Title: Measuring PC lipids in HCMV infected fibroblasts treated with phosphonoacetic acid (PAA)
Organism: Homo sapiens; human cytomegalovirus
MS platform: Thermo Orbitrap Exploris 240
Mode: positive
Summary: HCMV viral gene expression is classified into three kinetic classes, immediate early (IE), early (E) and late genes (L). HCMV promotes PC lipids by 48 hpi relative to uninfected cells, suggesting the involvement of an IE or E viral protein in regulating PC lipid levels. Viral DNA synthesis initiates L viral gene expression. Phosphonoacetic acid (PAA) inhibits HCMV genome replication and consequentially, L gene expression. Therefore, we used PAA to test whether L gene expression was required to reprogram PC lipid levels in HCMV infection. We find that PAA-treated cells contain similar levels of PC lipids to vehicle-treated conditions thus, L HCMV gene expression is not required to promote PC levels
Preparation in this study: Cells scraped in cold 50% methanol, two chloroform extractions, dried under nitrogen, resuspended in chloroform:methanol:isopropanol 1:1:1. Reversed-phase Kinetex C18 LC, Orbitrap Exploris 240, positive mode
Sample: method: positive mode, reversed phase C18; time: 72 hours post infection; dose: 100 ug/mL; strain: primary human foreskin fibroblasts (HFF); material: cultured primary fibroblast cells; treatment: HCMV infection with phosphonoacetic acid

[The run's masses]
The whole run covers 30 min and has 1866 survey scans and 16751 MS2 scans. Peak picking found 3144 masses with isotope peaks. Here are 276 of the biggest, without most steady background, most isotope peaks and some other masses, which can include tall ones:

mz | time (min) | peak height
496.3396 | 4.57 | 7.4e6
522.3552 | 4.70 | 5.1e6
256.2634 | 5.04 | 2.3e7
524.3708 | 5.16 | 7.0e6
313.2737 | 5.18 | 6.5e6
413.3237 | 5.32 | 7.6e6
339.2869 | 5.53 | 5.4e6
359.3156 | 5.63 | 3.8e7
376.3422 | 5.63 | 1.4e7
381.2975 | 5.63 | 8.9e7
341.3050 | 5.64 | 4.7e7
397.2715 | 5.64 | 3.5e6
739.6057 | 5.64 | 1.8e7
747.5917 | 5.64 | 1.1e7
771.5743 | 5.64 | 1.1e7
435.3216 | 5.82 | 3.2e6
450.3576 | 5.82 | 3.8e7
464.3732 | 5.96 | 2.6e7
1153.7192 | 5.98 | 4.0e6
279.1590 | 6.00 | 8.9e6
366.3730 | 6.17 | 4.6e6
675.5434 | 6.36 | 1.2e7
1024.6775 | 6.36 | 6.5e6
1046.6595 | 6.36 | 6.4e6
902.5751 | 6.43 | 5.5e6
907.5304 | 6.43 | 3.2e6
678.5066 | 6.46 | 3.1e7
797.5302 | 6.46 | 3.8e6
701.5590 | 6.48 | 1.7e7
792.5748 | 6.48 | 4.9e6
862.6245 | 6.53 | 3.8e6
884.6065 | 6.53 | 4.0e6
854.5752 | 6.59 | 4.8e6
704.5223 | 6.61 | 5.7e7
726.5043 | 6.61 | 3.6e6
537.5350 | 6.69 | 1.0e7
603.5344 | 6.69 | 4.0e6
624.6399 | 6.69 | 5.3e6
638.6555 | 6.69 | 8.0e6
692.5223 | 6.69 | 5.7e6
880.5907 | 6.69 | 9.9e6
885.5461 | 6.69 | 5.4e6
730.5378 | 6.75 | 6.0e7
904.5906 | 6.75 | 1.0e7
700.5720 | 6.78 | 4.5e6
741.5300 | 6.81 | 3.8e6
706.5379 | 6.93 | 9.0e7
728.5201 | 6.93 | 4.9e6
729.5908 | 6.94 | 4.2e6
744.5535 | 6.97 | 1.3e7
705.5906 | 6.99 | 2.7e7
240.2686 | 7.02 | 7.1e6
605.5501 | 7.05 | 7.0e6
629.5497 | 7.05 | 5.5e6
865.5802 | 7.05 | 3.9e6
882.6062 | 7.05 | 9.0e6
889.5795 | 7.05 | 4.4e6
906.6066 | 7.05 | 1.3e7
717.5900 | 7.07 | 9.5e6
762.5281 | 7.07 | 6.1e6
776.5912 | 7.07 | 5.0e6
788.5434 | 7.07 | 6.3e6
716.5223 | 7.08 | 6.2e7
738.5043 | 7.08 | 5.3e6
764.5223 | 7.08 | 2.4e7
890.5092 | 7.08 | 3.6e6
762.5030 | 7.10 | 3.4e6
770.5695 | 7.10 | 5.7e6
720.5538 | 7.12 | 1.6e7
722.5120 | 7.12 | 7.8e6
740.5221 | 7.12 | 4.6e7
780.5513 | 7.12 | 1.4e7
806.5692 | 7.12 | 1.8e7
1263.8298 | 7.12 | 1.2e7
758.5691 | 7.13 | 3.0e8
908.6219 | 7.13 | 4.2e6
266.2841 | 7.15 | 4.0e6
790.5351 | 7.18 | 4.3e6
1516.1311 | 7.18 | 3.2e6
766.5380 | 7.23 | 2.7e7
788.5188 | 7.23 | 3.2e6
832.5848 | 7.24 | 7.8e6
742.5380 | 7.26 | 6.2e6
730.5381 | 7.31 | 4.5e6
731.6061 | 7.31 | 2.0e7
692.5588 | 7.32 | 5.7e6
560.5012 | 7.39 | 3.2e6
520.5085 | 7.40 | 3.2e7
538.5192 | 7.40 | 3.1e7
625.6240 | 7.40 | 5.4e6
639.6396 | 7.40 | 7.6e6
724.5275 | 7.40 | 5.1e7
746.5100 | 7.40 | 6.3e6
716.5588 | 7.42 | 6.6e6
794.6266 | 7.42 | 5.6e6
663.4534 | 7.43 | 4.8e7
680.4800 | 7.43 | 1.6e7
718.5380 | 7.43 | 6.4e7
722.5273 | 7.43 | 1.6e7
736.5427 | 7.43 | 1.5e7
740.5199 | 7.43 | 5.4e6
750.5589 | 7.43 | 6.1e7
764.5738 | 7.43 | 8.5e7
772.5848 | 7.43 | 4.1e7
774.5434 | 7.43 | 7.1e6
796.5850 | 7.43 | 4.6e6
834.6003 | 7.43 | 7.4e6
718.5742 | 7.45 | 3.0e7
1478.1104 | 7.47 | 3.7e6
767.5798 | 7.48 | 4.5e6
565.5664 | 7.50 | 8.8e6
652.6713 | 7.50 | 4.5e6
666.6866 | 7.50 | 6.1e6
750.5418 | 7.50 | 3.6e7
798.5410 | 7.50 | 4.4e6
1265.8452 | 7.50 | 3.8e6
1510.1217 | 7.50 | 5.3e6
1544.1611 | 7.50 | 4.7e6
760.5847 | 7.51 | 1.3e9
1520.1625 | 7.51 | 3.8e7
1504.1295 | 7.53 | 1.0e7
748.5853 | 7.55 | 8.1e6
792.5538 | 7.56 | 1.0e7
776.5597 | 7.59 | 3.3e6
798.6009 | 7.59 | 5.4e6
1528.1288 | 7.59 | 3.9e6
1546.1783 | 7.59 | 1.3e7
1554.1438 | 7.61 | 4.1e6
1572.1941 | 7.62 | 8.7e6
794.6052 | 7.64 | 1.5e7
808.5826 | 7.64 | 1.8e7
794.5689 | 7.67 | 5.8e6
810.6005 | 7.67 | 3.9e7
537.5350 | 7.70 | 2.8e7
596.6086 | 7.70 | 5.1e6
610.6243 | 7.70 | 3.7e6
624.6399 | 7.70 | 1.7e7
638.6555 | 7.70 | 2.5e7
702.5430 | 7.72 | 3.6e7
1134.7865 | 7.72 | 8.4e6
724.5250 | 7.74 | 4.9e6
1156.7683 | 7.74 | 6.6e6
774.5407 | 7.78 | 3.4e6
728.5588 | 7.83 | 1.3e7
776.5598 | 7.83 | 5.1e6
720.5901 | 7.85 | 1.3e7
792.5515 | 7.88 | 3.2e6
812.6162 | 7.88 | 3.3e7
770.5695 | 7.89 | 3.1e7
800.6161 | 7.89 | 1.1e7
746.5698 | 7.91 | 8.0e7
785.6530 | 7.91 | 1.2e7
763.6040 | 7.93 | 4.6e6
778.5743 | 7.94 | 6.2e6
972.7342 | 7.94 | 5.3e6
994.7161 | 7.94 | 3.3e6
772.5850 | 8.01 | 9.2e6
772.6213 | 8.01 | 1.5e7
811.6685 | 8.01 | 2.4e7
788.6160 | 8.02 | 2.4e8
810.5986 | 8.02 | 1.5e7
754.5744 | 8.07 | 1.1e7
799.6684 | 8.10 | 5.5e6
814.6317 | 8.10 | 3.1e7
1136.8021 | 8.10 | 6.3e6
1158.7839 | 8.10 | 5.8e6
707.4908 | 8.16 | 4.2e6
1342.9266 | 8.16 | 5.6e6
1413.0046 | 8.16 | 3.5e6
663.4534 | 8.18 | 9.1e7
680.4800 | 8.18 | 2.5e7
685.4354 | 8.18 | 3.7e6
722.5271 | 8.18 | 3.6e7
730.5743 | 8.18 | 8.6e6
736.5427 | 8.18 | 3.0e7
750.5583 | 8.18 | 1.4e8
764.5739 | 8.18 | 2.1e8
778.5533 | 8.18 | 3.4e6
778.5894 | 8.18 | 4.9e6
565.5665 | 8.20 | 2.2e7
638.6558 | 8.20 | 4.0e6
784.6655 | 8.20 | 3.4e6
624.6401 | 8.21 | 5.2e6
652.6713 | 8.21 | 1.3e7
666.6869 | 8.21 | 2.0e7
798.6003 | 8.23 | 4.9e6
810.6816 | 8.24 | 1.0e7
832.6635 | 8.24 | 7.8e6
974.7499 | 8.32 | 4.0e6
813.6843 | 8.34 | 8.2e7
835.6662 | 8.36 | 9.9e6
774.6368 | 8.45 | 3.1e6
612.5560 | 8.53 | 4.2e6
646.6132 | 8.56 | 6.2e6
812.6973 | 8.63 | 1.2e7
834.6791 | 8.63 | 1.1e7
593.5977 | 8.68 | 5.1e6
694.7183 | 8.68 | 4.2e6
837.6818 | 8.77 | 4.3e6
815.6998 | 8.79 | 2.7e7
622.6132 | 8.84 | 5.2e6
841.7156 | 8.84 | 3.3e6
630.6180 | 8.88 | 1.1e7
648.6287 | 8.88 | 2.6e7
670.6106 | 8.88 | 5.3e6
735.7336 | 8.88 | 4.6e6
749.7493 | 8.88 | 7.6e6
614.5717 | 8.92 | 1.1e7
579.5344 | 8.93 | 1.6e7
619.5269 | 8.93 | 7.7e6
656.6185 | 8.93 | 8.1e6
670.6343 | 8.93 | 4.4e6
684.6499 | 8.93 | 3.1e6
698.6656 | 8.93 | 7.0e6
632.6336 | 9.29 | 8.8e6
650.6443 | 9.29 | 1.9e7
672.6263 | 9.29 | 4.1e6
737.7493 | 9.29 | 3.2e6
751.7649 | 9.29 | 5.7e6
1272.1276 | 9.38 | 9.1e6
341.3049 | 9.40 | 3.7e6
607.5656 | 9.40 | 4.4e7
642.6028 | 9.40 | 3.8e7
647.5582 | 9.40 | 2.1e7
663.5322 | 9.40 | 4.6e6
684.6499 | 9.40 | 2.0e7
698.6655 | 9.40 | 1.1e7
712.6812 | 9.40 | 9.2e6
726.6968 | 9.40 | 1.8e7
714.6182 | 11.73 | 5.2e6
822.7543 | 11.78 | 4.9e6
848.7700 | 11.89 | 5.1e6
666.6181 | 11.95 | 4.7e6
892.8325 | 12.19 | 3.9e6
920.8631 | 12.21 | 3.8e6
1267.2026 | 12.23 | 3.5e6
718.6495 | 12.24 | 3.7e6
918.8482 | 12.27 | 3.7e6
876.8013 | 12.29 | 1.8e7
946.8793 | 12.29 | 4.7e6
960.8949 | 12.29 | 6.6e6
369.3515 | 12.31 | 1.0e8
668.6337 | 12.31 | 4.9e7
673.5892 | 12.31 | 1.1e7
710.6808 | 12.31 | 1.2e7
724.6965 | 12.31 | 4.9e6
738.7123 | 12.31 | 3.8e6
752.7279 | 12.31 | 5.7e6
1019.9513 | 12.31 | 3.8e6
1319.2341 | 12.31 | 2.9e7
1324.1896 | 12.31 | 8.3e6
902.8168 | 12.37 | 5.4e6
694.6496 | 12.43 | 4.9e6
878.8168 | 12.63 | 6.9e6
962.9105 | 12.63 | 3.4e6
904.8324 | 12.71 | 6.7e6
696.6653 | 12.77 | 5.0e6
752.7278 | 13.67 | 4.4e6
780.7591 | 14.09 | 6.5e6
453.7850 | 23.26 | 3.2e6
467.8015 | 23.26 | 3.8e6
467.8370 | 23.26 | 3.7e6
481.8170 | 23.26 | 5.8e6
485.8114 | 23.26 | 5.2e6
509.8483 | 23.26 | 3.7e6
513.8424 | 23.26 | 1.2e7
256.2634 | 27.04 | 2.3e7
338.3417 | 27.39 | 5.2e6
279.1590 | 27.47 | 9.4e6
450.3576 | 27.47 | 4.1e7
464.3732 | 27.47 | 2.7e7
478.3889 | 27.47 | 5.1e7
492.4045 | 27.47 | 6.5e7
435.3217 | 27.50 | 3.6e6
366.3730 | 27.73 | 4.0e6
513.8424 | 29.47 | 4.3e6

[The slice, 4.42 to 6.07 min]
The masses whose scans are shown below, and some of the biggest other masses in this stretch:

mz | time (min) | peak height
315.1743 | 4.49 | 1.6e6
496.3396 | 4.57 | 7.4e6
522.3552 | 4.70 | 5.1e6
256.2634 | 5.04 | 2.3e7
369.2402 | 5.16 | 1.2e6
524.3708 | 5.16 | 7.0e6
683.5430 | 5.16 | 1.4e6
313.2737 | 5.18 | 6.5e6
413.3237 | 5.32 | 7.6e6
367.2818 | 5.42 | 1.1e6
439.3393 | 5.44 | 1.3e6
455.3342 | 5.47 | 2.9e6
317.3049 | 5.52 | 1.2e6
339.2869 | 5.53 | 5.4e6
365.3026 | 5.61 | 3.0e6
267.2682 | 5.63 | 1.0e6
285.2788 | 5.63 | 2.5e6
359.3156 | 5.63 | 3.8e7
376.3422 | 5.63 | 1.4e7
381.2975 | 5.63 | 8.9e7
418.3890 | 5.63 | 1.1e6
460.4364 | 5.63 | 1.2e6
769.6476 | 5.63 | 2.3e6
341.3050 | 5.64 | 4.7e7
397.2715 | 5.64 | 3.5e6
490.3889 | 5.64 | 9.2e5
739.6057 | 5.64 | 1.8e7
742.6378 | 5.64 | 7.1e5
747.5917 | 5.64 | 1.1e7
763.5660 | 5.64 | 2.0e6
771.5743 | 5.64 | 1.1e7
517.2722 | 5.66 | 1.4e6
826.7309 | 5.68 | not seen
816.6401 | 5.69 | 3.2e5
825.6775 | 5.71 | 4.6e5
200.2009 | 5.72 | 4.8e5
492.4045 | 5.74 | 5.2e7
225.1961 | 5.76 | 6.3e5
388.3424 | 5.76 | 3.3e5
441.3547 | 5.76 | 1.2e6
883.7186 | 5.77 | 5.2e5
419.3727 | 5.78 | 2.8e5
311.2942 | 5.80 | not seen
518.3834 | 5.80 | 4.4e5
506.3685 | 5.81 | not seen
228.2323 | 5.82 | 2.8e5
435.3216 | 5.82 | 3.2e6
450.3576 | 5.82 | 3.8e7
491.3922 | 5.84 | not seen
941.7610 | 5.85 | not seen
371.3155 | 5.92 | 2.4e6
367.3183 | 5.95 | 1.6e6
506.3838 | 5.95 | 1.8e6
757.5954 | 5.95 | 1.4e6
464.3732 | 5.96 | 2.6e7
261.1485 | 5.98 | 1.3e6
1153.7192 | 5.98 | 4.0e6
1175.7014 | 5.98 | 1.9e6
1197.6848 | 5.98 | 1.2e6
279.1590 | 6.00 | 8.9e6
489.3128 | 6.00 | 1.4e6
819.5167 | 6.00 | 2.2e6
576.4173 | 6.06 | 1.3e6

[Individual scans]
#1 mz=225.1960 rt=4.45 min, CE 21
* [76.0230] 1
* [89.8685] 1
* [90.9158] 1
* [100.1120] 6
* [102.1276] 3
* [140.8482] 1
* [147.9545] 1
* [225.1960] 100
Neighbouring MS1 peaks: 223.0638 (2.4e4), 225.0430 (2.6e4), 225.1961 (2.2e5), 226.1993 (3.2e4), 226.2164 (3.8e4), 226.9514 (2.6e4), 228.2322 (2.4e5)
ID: Ion C13H25N2O+, likely [M+H]+ of C13H24N2O; structure open.
Peak formulas, by exact mass:
- 100.1120 C6H14N+ loss of C7H11NO
- 102.1276 C6H16N+ loss of C7H9NO
- 225.1960 C13H25N2O+ (precursor)
Structure candidates for C13H24N2O [M+H]+, most likely first:
- Dicyclohexylurea, O=C(NC1CCCCC1)NC1CCCCC1 (0.45)
- not listed (0.55)

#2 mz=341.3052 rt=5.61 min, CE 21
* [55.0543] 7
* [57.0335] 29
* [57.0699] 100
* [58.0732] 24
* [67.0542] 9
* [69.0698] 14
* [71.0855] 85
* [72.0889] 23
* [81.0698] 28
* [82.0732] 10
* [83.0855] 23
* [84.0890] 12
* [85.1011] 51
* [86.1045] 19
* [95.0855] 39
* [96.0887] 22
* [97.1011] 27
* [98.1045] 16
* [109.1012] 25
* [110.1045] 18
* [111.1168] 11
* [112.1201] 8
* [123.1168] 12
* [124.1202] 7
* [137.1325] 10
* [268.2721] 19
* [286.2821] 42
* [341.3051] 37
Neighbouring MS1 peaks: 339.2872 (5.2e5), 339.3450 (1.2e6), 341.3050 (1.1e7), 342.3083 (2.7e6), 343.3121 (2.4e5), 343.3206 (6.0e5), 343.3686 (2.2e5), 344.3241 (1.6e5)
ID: The ion is C21H41O3+. Likely class: Glycerolipids.
Peak formulas, by exact mass:
- 55.0543 C4H7+
- 57.0335 C3H5O+
- 57.0699 C4H9+
- 67.0542 C5H7+
- 69.0698 C5H9+
- 71.0855 C5H11+
- 81.0698 C6H9+
- 83.0855 C6H11+
- 85.1011 C6H13+
- 95.0855 C7H11+
- 97.1011 C7H13+
- 109.1012 C8H13+
- 111.1168 C8H15+
- 123.1168 C9H15+
- 137.1325 C10H17+
- 341.3051 C21H41O3+ (precursor)

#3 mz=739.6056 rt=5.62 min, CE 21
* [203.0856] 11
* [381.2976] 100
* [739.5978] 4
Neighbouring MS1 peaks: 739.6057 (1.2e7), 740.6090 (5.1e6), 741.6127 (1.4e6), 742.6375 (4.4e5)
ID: Tentatively the lipid MG 18:0 (C21H42O4, [2M+Na]+). This ion alone may not settle the call.
Peak formulas, by exact mass:
- 381.2976 C21H42NaO4+
- 739.5978 C42H84NaO8+ (precursor)

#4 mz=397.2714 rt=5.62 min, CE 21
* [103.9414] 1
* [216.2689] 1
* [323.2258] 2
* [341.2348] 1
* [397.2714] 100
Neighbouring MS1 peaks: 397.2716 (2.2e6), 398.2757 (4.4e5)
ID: Comes out with scan 3, and together they fit one molecule, C21H42O4, as [2M+Na]+ there and [M+K]+ here. That would make the ion C21H42KO4+.

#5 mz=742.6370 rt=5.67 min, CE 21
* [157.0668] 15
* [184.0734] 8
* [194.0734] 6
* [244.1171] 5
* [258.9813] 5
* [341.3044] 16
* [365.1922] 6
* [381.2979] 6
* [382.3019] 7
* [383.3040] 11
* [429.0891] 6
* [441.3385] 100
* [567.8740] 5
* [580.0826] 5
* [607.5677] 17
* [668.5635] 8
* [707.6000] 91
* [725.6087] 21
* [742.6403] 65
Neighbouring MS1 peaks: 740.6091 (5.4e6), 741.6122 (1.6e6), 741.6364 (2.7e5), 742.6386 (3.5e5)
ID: Lipid: DG 18:0_26:6 (C47H80O5, [M+NH4]+).
Peak formulas, by exact mass:
- 244.1171 C11H18NO5+
- 341.3044 C21H41O3+
- 725.6087 C47H81O5+ loss of NH3
- 742.6403 C47H84NO5+ (precursor)

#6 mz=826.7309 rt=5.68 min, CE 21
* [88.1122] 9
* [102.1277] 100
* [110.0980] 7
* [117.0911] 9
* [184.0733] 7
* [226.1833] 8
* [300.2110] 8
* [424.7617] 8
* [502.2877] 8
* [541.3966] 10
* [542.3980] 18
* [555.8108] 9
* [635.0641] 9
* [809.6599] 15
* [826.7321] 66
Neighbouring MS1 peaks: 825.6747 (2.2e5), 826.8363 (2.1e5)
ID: No confident match or formula.

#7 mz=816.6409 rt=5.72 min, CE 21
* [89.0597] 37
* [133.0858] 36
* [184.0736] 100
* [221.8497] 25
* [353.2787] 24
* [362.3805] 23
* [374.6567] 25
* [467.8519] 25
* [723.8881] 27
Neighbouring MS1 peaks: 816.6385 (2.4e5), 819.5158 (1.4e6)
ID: No annotation.

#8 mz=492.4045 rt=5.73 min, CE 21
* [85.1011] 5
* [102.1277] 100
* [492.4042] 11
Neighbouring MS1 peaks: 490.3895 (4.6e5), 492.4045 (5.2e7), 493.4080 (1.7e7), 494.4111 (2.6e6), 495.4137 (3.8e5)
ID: Best ion formula, uncertain: C30H54NO4+.
Peak formulas, by exact mass:
- 85.1011 C6H13+
- 102.1277 C6H16N+
- 492.4042 C30H54NO4+ (precursor)

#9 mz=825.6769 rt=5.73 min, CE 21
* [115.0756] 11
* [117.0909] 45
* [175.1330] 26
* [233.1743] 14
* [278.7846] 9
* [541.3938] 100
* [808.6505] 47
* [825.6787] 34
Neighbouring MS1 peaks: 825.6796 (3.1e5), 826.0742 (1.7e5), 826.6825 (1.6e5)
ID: Losses from the precursor: NH3 to 808.6505.

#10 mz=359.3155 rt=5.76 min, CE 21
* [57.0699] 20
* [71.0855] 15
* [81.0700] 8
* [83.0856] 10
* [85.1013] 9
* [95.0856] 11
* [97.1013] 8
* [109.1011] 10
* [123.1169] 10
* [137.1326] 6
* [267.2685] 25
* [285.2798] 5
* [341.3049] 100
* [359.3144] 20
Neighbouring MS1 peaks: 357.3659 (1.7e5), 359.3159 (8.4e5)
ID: Appears at about the same time as scan 3, and the two masses fit one molecule, C21H42O4, as [2M+Na]+ there and [M+H]+ here. [M+H]+ of C21H42O4. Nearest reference: MG 18:0; the fit is partial. (monoacylglycerol).
Peak formulas, by exact mass:
- 57.0699 C4H9+
- 71.0855 C5H11+
- 81.0700 C6H9+
- 83.0856 C6H11+
- 85.1013 C6H13+
- 95.0856 C7H11+
- 97.1013 C7H13+
- 109.1011 C8H13+
- 123.1169 C9H15+
- 137.1326 C10H17+
- 267.2685 C18H35O+ loss of C3H8O3
- 341.3049 C21H41O3+ loss of H2O
- 359.3144 C21H43O4+ (precursor)

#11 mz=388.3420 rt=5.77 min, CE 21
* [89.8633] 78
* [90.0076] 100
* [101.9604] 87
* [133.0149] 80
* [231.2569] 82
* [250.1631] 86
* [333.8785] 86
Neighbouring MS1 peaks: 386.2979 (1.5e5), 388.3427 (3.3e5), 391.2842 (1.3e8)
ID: The ion is C22H46NO4+. This ion alone may not settle the call. Some main peaks are unassigned, so the spectrum may be mixed.

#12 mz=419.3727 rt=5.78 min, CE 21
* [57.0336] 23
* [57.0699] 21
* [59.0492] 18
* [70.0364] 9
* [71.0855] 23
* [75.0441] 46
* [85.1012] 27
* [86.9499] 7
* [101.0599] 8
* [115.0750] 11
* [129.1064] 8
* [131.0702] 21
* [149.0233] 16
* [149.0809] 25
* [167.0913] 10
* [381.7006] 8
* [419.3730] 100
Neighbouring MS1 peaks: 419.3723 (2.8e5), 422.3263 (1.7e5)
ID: Tentatively 3-(2-hydroxy-3-octadecoxypropoxy)propane-1,2-diol, CCCCCCCCCCCCCCCCCCOCC(O)COCC(O)CO or a related isomer (C24H50O5, [M+H]+). Likely class: Glycerolipids.
Peak formulas, by exact mass:
- 57.0336 C3H5O+
- 57.0699 C4H9+
- 59.0492 C3H7O+
- 71.0855 C5H11+
- 75.0441 C3H7O2+
- 85.1012 C6H13+
- 101.0599 C5H9O2+
- 115.0750 C6H11O2+
- 131.0702 C6H11O3+
- 149.0809 C6H13O4+
- 167.0913 C6H15O5+
- 419.3730 C24H51O5+ (precursor)
Structure candidates for C24H50O5 [M+H]+, most likely first:
- 3-(2-hydroxy-3-octadecoxypropoxy)propane-1,2-diol, CCCCCCCCCCCCCCCCCCOCC(O)COCC(O)CO (0.30)
- CC(C)CCCCCCCCCCCCCCCOCC(O)COCC(O)CO (0.23)
- CCCCCCC(C)CCCCCCCCCCOCC(O)COCC(O)CO (0.05)
- not listed (0.42)

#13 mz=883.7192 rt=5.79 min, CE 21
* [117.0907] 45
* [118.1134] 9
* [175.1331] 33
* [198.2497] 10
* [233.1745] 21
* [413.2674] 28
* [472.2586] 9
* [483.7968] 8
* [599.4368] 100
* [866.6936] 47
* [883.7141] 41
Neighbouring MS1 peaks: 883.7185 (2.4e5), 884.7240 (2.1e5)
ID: Losses from the precursor: NH3 to 866.6936.

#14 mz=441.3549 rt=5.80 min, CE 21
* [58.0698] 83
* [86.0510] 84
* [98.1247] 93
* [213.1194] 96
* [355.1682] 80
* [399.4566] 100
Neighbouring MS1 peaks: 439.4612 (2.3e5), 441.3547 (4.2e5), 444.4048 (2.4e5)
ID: The ion is C24H50NaO5+. This ion alone may not settle the call. Some main peaks are unassigned, so the spectrum may be mixed.

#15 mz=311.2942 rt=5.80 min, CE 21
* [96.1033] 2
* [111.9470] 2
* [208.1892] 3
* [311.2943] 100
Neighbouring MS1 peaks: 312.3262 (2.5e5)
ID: Best ion formula, uncertain: C20H39O2+.

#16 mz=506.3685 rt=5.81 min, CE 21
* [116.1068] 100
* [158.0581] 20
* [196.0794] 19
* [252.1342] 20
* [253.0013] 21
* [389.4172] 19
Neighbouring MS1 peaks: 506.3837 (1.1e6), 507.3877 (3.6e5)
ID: Formula candidates: C26H52NO8+ 0.20.

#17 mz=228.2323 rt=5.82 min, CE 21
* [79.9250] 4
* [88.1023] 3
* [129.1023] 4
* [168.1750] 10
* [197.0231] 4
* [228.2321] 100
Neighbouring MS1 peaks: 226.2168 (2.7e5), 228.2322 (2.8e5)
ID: Best ion formula, uncertain: C14H30NO+.

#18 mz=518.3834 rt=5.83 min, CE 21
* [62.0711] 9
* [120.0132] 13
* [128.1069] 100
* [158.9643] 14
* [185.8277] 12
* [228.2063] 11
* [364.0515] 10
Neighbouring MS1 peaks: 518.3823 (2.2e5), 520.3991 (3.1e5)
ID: Best ion formula, uncertain: C31H52NO5+. This scan alone may not settle the call.
Peak formulas, by exact mass:
- 128.1069 C7H14NO+

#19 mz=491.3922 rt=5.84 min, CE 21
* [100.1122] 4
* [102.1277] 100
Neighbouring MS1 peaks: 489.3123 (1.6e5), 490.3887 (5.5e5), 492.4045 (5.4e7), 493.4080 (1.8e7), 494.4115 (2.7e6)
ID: Best ion formula, uncertain: C30H52NO4+. The selected precursor is its M+1 isotope peak.

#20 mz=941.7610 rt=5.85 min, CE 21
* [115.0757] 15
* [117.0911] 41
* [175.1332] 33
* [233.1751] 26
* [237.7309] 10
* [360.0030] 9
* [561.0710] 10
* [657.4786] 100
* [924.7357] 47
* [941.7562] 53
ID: Losses from the precursor: NH3 to 924.7357.

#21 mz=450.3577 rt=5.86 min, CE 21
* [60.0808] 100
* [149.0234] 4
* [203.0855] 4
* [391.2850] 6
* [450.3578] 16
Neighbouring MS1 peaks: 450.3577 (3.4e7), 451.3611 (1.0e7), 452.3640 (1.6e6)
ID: The ion is C27H48NO4+.
Peak formulas, by exact mass:
- 60.0808 C3H10N+
- 149.0234 C8H5O3+
- 391.2850 C24H39O4+ loss of C3H9N
- 450.3578 C27H48NO4+ (precursor)

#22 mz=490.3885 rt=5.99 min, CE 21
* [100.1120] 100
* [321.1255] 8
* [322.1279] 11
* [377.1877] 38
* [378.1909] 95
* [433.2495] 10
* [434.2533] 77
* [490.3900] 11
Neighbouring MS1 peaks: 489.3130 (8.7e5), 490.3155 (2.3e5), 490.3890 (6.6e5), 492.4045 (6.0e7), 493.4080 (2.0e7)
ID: Best ion formula, uncertain: C30H52NO4+. This scan alone may not settle the call.

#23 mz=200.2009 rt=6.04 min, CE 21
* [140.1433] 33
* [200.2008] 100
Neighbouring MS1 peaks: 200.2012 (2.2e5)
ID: Ion C12H26NO+, likely [M+H]+ of C12H25NO; structure open.
Peak formulas, by exact mass:
- 140.1433 C9H18N+ loss of C3H8O
- 200.2008 C12H26NO+ (precursor)

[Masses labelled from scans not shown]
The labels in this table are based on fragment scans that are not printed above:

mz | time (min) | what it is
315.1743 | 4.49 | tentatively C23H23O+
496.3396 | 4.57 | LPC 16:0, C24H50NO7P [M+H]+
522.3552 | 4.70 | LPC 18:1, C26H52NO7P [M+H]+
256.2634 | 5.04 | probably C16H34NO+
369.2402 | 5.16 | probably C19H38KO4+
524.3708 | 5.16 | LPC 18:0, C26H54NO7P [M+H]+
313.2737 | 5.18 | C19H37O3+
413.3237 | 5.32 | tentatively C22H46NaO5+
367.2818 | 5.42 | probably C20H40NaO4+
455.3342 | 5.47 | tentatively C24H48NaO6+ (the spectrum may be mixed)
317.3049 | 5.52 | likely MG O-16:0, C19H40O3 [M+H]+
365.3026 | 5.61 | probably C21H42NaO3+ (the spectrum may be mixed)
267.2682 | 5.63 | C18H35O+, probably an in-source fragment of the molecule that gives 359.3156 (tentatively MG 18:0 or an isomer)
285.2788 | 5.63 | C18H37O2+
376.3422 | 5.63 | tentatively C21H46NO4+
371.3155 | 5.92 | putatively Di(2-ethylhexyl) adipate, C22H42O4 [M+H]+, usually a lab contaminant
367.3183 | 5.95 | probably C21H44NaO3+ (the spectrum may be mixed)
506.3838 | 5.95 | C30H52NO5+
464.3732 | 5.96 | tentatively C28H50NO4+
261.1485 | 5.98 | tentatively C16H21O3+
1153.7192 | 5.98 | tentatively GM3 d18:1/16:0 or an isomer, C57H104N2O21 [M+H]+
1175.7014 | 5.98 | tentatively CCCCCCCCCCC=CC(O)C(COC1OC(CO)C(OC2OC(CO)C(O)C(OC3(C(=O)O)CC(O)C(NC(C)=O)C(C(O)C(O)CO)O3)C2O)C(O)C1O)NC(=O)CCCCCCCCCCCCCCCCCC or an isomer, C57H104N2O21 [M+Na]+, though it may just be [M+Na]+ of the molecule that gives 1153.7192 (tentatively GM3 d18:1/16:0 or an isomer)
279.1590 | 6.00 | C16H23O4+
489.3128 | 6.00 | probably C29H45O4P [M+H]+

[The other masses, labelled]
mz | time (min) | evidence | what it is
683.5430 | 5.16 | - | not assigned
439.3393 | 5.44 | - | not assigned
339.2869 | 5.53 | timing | probably [M+Na]+ of the molecule that gives 317.3049 (likely MG O-16:0)
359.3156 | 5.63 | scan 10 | tentatively MG 18:0 or an isomer, C21H42O4 [M+H]+
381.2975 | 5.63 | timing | probably [M+Na]+ of the molecule that gives 359.3156 (tentatively MG 18:0 or an isomer)
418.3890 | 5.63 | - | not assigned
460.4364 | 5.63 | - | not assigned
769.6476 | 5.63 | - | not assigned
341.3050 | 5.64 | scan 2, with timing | probably [M+H-H2O]+ of the molecule that gives 359.3156 (tentatively MG 18:0 or an isomer)
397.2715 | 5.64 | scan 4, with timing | probably [M+K]+ of the molecule that gives 359.3156 (tentatively MG 18:0 or an isomer)
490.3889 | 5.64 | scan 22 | tentatively C30H52NO4+
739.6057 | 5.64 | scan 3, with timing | probably [2M+Na]+ of the molecule that gives 359.3156 (tentatively MG 18:0 or an isomer)
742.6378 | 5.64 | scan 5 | DG 18:0_26:6, C47H80O5 [M+NH4]+
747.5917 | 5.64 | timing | probably [M+Na]+ of the molecule that gives 742.6378 (DG 18:0_26:6)
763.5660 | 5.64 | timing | probably [M+K]+ of the molecule that gives 742.6378 (DG 18:0_26:6)
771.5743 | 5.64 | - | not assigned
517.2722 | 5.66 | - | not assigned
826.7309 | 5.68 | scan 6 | not assigned
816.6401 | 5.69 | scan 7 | not assigned
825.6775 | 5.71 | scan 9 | not assigned
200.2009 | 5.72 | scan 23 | probably C12H25NO [M+H]+
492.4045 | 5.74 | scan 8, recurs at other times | tentatively C30H54NO4+ (perhaps background, or a peak's tail)
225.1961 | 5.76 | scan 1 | probably C13H24N2O [M+H]+
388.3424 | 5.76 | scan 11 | probably C22H46NO4+ (the spectrum may be mixed)
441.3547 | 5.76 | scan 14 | probably C24H50NaO5+ (the spectrum may be mixed)
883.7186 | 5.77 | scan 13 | not assigned
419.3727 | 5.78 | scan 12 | tentatively 3-(2-hydroxy-3-octadecoxypropoxy)propane-1,2-diol or an isomer, C24H50O5 [M+H]+, usually a lab contaminant
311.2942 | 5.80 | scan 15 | tentatively C20H39O2+ (not in the survey scan, so doubtful)
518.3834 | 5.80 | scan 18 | tentatively C31H52NO5+
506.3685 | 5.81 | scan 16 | not assigned
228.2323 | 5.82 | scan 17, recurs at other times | tentatively C14H30NO+ (perhaps background, or a peak's tail)
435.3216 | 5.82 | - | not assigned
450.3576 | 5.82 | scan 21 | C27H48NO4+
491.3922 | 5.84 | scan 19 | perhaps an isotope peak of C30H52NO4+ (not in the survey scan, so doubtful)
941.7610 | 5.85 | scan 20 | not assigned
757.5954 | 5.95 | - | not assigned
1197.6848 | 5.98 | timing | probably [M+2Na-H]+ of the molecule that gives 1153.7192 (tentatively GM3 d18:1/16:0 or an isomer)
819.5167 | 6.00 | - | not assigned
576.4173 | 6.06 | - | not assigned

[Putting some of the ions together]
- At 5.52 min, 2 masses probably come from one molecule, likely MG O-16:0 (C19H40O3): 317.3049 [M+H]+ and 339.2869 [M+Na]+.
- At 5.63 min, 6 masses probably come from one molecule, tentatively MG 18:0 or an isomer (C21H42O4): 359.3156 [M+H]+, 381.2975 [M+Na]+, 397.2715 [M+K]+, 341.3050 [M+H-H2O]+, 739.6057 [2M+Na]+ and 267.2682 fragment.
- At 5.64 min, 3 masses probably come from one molecule, DG 18:0_26:6 (C47H80O5): 742.6378 [M+NH4]+, 747.5917 [M+Na]+ and 763.5660 [M+K]+.
- At 5.98 min, 2 masses probably come from one molecule, tentatively GM3 d18:1/16:0 or an isomer (C57H104N2O21): 1153.7192 [M+H]+ and 1197.6848 [M+2Na-H]+.